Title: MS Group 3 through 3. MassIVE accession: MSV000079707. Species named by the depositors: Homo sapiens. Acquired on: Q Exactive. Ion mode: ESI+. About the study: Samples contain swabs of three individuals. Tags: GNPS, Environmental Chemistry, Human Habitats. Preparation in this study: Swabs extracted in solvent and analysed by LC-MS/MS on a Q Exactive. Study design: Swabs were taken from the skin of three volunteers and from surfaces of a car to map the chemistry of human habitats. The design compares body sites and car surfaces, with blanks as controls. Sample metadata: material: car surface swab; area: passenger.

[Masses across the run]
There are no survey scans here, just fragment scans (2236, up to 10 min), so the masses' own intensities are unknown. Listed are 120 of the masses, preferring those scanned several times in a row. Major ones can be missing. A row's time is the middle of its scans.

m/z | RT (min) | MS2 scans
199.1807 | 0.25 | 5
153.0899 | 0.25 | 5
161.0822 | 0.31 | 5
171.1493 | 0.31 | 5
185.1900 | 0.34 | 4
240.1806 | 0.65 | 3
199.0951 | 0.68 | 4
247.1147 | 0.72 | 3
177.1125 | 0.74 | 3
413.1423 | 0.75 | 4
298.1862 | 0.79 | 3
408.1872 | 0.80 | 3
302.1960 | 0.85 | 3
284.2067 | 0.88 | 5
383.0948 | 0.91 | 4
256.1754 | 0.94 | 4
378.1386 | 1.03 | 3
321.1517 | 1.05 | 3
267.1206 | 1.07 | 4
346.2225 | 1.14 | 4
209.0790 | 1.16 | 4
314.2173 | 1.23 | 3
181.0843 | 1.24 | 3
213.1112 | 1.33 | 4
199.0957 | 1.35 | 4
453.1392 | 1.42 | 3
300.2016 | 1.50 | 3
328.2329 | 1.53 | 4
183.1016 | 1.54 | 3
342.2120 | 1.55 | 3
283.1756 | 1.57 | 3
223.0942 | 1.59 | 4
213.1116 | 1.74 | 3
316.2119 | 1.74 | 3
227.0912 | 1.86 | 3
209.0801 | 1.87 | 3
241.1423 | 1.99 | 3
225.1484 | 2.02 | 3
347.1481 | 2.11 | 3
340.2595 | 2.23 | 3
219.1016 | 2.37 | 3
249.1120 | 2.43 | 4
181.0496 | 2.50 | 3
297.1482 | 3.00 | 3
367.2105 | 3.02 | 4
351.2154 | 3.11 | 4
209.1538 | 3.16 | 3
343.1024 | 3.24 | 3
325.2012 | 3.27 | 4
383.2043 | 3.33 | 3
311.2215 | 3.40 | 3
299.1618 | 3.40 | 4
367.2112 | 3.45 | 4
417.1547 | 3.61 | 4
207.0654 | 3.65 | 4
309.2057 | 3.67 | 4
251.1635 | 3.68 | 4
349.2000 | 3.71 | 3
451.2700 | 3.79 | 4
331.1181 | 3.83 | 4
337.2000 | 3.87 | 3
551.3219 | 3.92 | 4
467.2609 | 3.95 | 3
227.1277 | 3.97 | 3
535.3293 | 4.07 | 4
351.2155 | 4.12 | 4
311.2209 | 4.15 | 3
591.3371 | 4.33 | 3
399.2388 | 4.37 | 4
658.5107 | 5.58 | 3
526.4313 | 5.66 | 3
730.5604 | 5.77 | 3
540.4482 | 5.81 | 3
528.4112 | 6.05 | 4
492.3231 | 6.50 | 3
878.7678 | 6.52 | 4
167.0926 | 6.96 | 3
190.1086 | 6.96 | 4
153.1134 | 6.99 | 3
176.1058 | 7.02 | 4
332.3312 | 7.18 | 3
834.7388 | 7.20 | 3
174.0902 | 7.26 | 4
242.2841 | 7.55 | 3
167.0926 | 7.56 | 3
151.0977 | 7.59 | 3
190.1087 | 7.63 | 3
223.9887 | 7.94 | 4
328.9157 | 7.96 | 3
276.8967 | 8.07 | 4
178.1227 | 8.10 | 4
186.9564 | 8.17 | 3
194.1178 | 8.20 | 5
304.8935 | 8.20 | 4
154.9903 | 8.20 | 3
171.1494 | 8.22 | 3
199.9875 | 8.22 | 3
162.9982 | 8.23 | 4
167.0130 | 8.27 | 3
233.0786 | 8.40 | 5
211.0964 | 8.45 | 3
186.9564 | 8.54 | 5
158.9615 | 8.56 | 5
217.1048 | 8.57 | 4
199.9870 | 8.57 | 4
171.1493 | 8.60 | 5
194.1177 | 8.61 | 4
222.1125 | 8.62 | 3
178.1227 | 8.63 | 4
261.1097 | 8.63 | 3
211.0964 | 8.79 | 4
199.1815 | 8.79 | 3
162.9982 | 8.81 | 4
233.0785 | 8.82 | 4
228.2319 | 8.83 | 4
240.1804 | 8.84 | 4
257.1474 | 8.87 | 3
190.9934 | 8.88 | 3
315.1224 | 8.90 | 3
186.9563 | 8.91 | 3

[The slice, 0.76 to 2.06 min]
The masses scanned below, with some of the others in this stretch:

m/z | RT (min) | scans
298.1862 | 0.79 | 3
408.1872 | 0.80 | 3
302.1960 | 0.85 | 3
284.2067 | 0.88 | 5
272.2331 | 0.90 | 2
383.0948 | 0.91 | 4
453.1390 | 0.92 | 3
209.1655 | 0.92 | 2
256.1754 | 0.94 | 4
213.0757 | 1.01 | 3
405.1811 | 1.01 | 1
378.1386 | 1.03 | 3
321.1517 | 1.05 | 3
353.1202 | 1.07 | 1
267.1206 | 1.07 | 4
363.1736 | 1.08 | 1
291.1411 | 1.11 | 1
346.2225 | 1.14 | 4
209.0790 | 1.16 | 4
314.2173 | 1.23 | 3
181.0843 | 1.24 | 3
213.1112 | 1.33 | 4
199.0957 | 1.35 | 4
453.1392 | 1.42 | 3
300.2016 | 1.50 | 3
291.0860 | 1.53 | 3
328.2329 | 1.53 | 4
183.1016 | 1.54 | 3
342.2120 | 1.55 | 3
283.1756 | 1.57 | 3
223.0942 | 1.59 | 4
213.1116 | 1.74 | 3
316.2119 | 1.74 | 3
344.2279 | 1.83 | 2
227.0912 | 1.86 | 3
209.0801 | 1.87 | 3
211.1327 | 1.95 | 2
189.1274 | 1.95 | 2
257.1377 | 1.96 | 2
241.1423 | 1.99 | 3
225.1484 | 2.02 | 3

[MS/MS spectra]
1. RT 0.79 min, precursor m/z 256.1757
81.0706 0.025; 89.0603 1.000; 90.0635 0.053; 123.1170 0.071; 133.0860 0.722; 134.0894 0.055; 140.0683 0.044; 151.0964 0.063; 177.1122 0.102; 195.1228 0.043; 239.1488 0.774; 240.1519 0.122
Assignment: [M+NH4]+ of C10H22O6, probably pentaethylene glycol, OCCOCCOCCOCCOCCO.
Structure candidates for C10H22O6 [M+NH4]+, most likely first:
pentaethylene glycol, OCCOCCOCCOCCOCCO, p=90%
something else, p=10%
Annotated peaks:
89.0603 C4H9O2+ (piece *CCOCCO)
123.1170 C9H15+
151.0964 C6H15O4+ (piece *OCCOCCOCCO)
177.1122 C8H17O4+ (piece *CCOCCOCCOCCO)
195.1228 C8H19O5+ (piece *OCCOCCOCCOCCO)
239.1488 C10H23O6+ (NH3 lost)

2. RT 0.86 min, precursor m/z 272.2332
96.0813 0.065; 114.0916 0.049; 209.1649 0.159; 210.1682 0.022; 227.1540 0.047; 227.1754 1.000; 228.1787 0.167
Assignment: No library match. Candidate ion formulas, none certain: C14H30N3O2+ 0.74. If right, neutral C14H29N3O2, [M+H]+. If C14H30N3O2+: peaks explained: 227.1754 C12H23N2O2+, 209.1649 C12H21N2O+, 114.0916 C6H12NO+, 96.0813 C6H10N+. Neutral losses: C2H7N to 227.1754.

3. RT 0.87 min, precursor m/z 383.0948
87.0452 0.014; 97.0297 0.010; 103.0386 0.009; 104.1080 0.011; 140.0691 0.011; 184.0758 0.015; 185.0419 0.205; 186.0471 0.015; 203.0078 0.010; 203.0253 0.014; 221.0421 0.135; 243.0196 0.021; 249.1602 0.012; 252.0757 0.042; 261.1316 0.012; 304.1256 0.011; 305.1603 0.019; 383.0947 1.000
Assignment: Likely formula C15H20O10 ([M+Na]+, ion C15H20NaO10+). A better scan would help confirm this.
Annotated peaks:
103.0386 C4H7O3+
185.0419 C6H10NaO5+ (C9H10O5 lost)
221.0421 C9H10NaO5+ (C6H10O5 lost)
383.0947 C15H20NaO10+ precursor

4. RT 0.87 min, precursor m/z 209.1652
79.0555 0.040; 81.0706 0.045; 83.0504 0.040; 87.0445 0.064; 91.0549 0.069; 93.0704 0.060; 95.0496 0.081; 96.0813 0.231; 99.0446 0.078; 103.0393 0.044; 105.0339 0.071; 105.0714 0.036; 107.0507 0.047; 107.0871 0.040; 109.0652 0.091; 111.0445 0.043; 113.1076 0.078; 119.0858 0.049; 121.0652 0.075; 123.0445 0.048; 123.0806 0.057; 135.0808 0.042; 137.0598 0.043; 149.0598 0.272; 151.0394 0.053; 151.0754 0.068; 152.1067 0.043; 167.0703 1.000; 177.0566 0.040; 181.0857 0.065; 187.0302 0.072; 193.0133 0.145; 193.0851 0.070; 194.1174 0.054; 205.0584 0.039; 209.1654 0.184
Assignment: Tentative composition C12H21N2O+. This spectrum alone may not be enough to confirm it. Some main peaks are unassigned, so the spectrum may be mixed.

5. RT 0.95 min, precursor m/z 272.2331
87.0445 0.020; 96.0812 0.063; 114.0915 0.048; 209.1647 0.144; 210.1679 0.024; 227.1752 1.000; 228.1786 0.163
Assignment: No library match. Candidate ion formulas, none certain: C14H30N3O2+ 0.76. If right, neutral C14H29N3O2, [M+H]+. If C14H30N3O2+: assigned product ions: 227.1752 C12H23N2O2+, 209.1647 C12H21N2O+, 114.0915 C6H12NO+, 96.0812 C6H10N+. Neutral losses: C2H7N to 227.1752.

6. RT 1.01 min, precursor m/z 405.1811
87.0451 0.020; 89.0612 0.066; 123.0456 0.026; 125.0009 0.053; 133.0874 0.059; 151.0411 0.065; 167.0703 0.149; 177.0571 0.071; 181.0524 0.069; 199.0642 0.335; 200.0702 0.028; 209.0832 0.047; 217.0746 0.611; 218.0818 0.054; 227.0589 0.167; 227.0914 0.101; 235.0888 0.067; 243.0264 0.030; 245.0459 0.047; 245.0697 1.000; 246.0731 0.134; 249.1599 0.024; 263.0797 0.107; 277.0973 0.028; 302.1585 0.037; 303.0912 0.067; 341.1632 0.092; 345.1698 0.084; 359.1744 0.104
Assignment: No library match. Candidate ion formulas, none certain: C21H26FN2O5+ 0.20.

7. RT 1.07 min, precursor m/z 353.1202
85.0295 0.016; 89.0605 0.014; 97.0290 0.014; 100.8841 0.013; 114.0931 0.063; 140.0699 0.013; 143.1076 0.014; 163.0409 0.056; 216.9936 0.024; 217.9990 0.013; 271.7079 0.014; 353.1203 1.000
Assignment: Tentative composition C15H22NaO8+. Another ion of the same compound would help confirm this.

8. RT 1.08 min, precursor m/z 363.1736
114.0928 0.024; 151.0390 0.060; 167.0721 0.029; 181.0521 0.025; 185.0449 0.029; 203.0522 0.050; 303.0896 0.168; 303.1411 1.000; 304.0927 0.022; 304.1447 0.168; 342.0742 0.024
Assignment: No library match. Candidate ion formulas, none certain: C19H27N2O3S+ 0.14.

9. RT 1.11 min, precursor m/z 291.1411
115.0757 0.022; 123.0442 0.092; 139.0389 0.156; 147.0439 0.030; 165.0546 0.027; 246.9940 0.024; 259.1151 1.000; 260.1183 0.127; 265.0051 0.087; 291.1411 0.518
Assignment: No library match. Candidate ion formulas, none certain: C11H24NaO7+ 0.37; C17H23O2S+ 0.13. Neutral losses: CH4O to 259.1151. Low-mass fragments fit 123.0442 C7H7O2+.

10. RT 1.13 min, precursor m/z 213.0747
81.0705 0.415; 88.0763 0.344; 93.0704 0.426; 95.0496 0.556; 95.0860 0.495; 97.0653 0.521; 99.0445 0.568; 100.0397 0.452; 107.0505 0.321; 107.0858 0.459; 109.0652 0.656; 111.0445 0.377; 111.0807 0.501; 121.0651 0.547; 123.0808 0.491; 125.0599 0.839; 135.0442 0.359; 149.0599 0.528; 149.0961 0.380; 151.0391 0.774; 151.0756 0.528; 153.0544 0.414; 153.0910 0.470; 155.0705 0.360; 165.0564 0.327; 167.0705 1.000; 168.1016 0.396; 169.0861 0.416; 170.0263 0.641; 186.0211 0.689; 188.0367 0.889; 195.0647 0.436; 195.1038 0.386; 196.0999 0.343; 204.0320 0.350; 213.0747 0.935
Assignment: Likely formula C10H12O5 ([M+H]+, ion C10H13O5+). A better scan would help confirm this.
Annotated peaks:
81.0705 C6H9+ (C4H4O5 lost)
93.0704 C7H9+ (C3H4O5 lost)
95.0496 C6H7O+ (C4H6O4 lost)
95.0860 C7H11+ (C3H2O5 lost)
97.0653 C6H9O+ (C4H4O4 lost)
99.0445 C5H7O2+ (C5H6O3 lost)
107.0858 C8H11+ (C2H2O5 lost)
109.0652 C7H9O+ (C3H4O4 lost)
111.0445 C6H7O2+ (C4H6O3 lost)
111.0807 C7H11O+ (C3H2O4 lost)
121.0651 C8H9O+ (C2H4O4 lost)
123.0808 C8H11O+ (C2H2O4 lost)
125.0599 C7H9O2+ (C3H4O3 lost)
135.0442 C8H7O2+ (C2H6O3 lost)
149.0599 C9H9O2+ (CH2O2 + H2O lost)
151.0391 C8H7O3+ (C2H6O2 lost)
151.0756 C9H11O2+ (CH2O3 lost)
153.0544 C8H9O3+ (C2H4O2 lost)
155.0705 C8H11O3+ (C2H2O2 lost)
167.0705 C9H11O3+ (CH2O2 lost)
169.0861 C9H13O3+ (CO2 lost)
195.0647 C10H11O4+ (H2O lost)
213.0747 C10H13O5+ precursor

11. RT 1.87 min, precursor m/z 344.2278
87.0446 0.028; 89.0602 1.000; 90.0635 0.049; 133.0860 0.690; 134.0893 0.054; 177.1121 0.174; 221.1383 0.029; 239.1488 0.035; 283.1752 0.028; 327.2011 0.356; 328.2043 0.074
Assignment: Best structure, with high confidence: heptaethylene glycol, OCCOCCOCCOCCOCCOCCOCCO (C14H30O8, [M+NH4]+). Likely class: Organooxygen compounds.
Structure candidates for C14H30O8 [M+NH4]+, most likely first:
heptaethylene glycol, OCCOCCOCCOCCOCCOCCOCCO, p=96%
something else, p=4%
Annotated peaks:
89.0602 C4H9O2+ (piece *CCOCCO)
177.1121 C8H17O4+ (piece *CCOCCOCCOCCO)
327.2011 C14H31O8+ (NH3 lost)

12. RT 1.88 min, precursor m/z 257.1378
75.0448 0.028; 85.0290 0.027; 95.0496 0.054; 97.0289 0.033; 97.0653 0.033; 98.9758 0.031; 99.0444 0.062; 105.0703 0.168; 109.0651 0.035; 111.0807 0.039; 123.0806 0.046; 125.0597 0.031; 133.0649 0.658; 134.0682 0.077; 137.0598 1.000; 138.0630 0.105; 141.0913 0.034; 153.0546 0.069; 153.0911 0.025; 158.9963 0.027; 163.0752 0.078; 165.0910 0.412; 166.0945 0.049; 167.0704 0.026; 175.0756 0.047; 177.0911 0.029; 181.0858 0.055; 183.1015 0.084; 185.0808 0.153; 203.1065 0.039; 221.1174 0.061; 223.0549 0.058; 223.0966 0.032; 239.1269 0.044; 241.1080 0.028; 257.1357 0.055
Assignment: Likely formula C13H20O5 ([M+H]+, ion C13H21O5+).
Structure candidates for C13H20O5 [M+H]+, most likely first:
2-[4-(3-Hydroxypropyl)-2-methoxyphenoxy]-1,3-propanediol, COc1cc(CCCO)ccc1OC(CO)CO, p=18%
something else, p=82%
Annotated peaks:
95.0496 C6H7O+ (C7H14O4 lost)
99.0444 C5H7O2+ (C8H14O3 lost)
105.0703 C8H9+ (C5H12O5 lost)
123.0806 C8H11O+ (C5H10O4 lost)
133.0649 C9H9O+
137.0598 C8H9O2+ (C5H12O3 lost)
153.0546 C8H9O3+ (C5H12O2 lost)
163.0752 C10H11O2+
165.0910 C10H13O2+ (C3H8O3 lost)
175.0756 C11H11O2+
181.0858 C10H13O3+ (C3H8O2 lost)
183.1015 C10H15O3+ (C3H6O2 lost)
185.0808 C9H13O4+ (C4H8O lost)
221.1174 C13H17O3+ (2 H2O lost)
239.1269 C13H19O4+ (H2O lost)
257.1357 C13H21O5+ precursor

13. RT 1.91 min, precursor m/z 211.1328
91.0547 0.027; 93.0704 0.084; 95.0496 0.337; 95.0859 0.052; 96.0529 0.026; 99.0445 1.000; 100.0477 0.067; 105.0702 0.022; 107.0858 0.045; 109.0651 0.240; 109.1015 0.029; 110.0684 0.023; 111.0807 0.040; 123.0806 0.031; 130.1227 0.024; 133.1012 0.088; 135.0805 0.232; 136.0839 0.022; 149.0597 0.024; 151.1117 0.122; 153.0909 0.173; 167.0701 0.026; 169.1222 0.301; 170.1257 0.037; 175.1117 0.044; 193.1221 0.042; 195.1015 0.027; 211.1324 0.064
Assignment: The ion is C12H19O3+.
Annotated peaks:
93.0704 C7H9+ (C5H10O3 lost)
95.0496 C6H7O+ (C6H12O2 lost)
95.0859 C7H11+ (C5H8O3 lost)
99.0445 C5H7O2+ (C7H12O lost)
107.0858 C8H11+ (C4H8O3 lost)
109.0651 C7H9O+ (C5H10O2 lost)
111.0807 C7H11O+ (C5H8O2 lost)
135.0805 C9H11O+ (C3H8O2 lost)
151.1117 C10H15O+ (C2H4O2 lost)
153.0909 C9H13O2+ (C3H6O lost)
169.1222 C10H17O2+ (C2H2O lost)
175.1117 C12H15O+ (2 H2O lost)
193.1221 C12H17O2+ (H2O lost)
211.1324 C12H19O3+ precursor

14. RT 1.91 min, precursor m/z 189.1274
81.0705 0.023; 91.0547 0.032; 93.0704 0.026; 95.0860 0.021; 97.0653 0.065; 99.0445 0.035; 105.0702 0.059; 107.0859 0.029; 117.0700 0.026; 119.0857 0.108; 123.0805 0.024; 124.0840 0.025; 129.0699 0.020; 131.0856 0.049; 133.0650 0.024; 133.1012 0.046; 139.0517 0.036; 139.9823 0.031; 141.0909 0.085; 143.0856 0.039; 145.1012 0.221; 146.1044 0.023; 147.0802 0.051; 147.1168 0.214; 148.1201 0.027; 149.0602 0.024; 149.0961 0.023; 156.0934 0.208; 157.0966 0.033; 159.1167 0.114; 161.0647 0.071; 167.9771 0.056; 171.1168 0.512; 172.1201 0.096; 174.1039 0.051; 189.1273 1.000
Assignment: The ion is C13H17O+.
Annotated peaks:
81.0705 C6H9+ (C7H8O lost)
91.0547 C7H7+ (C6H10O lost)
93.0704 C7H9+ (C6H8O lost)
95.0860 C7H11+ (C6H6O lost)
97.0653 C6H9O+ (C7H8 lost)
105.0702 C8H9+ (C5H8O lost)
107.0859 C8H11+ (C5H6O lost)
117.0700 C9H9+ (C4H8O lost)
119.0857 C9H11+ (C4H6O lost)
123.0805 C8H11O+ (C5H6 lost)
131.0856 C10H11+ (C3H6O lost)
133.0650 C9H9O+ (C4H8 lost)
143.0856 C11H11+ (C2H6O lost)
145.1012 C11H13+ (C2H4O lost)
147.0802 C10H11O+ (C3H6 lost)
147.1168 C11H15+ (C2H2O lost)
149.0961 C10H13O+ (C3H4 lost)
156.0934 C12H12+•
159.1167 C12H15+ (CH2O lost)
171.1168 C13H15+ (H2O lost)
189.1273 C13H17O+ precursor

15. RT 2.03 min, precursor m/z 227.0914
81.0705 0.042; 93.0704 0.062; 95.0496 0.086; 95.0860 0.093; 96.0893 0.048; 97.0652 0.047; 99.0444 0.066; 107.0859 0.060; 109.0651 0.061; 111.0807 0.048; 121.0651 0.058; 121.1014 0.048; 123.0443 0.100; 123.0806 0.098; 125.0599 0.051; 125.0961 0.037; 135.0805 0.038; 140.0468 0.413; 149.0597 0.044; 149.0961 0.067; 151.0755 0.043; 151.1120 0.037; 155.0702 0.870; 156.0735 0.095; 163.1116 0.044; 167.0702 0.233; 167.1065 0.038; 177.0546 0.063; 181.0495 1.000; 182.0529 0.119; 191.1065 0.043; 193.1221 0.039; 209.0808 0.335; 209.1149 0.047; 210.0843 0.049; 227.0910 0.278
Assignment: Likely formula C11H14O5 ([M+H]+, ion C11H15O5+). Likely class: Organooxygen compounds.
Structure candidates for C11H14O5 [M+H]+, most likely first:
COc1cc(C(=O)CCO)cc(OC)c1O, p=40%
something else, p=60%
Annotated peaks:
81.0705 C6H9+ (C5H6O5 lost)
93.0704 C7H9+ (C4H6O5 lost)
95.0496 C6H7O+ (C5H8O4 lost)
95.0860 C7H11+ (C4H4O5 lost)
97.0652 C6H9O+ (C5H6O4 lost)
99.0444 C5H7O2+ (C6H8O3 lost)
107.0859 C8H11+ (C3H4O5 lost)
109.0651 C7H9O+ (C4H6O4 lost)
111.0807 C7H11O+ (C4H4O4 lost)
121.0651 C8H9O+ (C3H6O4 lost)
121.1014 C9H13+ (C2H2O5 lost)
123.0443 C7H7O2+ (C4H8O3 lost)
123.0806 C8H11O+ (C3H4O4 lost)
125.0599 C7H9O2+ (C4H6O3 lost)
140.0468 C7H8O3+•
149.0597 C9H9O2+ (C2H6O3 lost)
149.0961 C10H13O+ (CH2O4 lost)
151.0755 C9H11O2+ (C2H4O3 lost)
155.0702 C8H11O3+ (C3H4O2 lost)
167.0702 C9H11O3+ (C2H4O2 lost)
177.0546 C10H9O3+
181.0495 C9H9O4+ (C2H6O lost)
209.0808 C11H13O4+ (H2O lost)
227.0910 C11H15O5+ precursor

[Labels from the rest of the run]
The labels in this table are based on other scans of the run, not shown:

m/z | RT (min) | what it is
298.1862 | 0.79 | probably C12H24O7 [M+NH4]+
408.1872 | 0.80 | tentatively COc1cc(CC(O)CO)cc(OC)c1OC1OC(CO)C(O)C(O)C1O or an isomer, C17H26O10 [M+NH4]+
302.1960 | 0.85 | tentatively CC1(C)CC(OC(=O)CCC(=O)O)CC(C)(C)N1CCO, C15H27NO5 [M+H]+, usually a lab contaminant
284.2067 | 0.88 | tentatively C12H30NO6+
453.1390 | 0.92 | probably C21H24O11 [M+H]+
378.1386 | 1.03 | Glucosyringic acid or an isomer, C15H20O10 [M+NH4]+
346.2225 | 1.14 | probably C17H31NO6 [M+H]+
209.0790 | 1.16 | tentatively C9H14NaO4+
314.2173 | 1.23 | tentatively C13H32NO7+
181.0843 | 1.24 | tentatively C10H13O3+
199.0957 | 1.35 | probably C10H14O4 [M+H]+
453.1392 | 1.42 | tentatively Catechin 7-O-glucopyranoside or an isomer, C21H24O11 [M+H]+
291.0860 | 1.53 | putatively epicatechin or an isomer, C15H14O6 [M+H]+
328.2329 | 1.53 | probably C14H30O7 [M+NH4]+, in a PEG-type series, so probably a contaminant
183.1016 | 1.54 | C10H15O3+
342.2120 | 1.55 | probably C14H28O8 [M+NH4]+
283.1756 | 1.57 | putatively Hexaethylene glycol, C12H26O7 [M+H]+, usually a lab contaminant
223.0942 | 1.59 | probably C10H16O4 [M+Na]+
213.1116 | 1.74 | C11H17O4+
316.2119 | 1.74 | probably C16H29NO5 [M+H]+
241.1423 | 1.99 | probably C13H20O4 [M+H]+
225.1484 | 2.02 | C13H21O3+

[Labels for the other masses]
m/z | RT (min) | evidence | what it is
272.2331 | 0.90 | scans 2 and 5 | not assigned
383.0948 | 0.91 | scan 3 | probably C15H20O10 [M+Na]+
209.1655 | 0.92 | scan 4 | tentatively C12H21N2O+ (the spectrum may be mixed)
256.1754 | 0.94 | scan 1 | likely pentaethylene glycol, C10H22O6 [M+NH4]+, usually a lab contaminant
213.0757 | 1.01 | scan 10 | probably C10H12O5 [M+H]+
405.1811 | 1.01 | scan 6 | not assigned
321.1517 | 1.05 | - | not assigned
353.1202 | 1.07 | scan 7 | tentatively C15H22NaO8+
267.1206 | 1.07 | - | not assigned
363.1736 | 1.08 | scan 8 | not assigned
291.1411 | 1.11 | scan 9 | not assigned
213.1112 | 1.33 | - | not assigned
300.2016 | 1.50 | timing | probably [M+NH4]+ of the molecule that gives 283.1756 (putatively Hexaethylene glycol), usually a lab contaminant
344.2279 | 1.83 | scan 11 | heptaethylene glycol, C14H30O8 [M+NH4]+, usually a lab contaminant
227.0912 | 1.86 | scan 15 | probably C11H14O5 [M+H]+
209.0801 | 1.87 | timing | probably [M+H-H2O]+ of the molecule that gives 227.0912 (C11H14O5)
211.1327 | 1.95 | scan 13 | C12H19O3+
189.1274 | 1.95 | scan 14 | C13H17O+
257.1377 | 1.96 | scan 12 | probably C13H20O5 [M+H]+

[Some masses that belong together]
- At 1.57 min, 2 masses probably come from one molecule, putatively Hexaethylene glycol (C12H26O7), usually a lab contaminant: 283.1756 [M+H]+ and 300.2016 [M+NH4]+.
- At 1.86 min, 2 masses probably come from one molecule, C11H14O5: 227.0912 [M+H]+ and 209.0801 [M+H-H2O]+.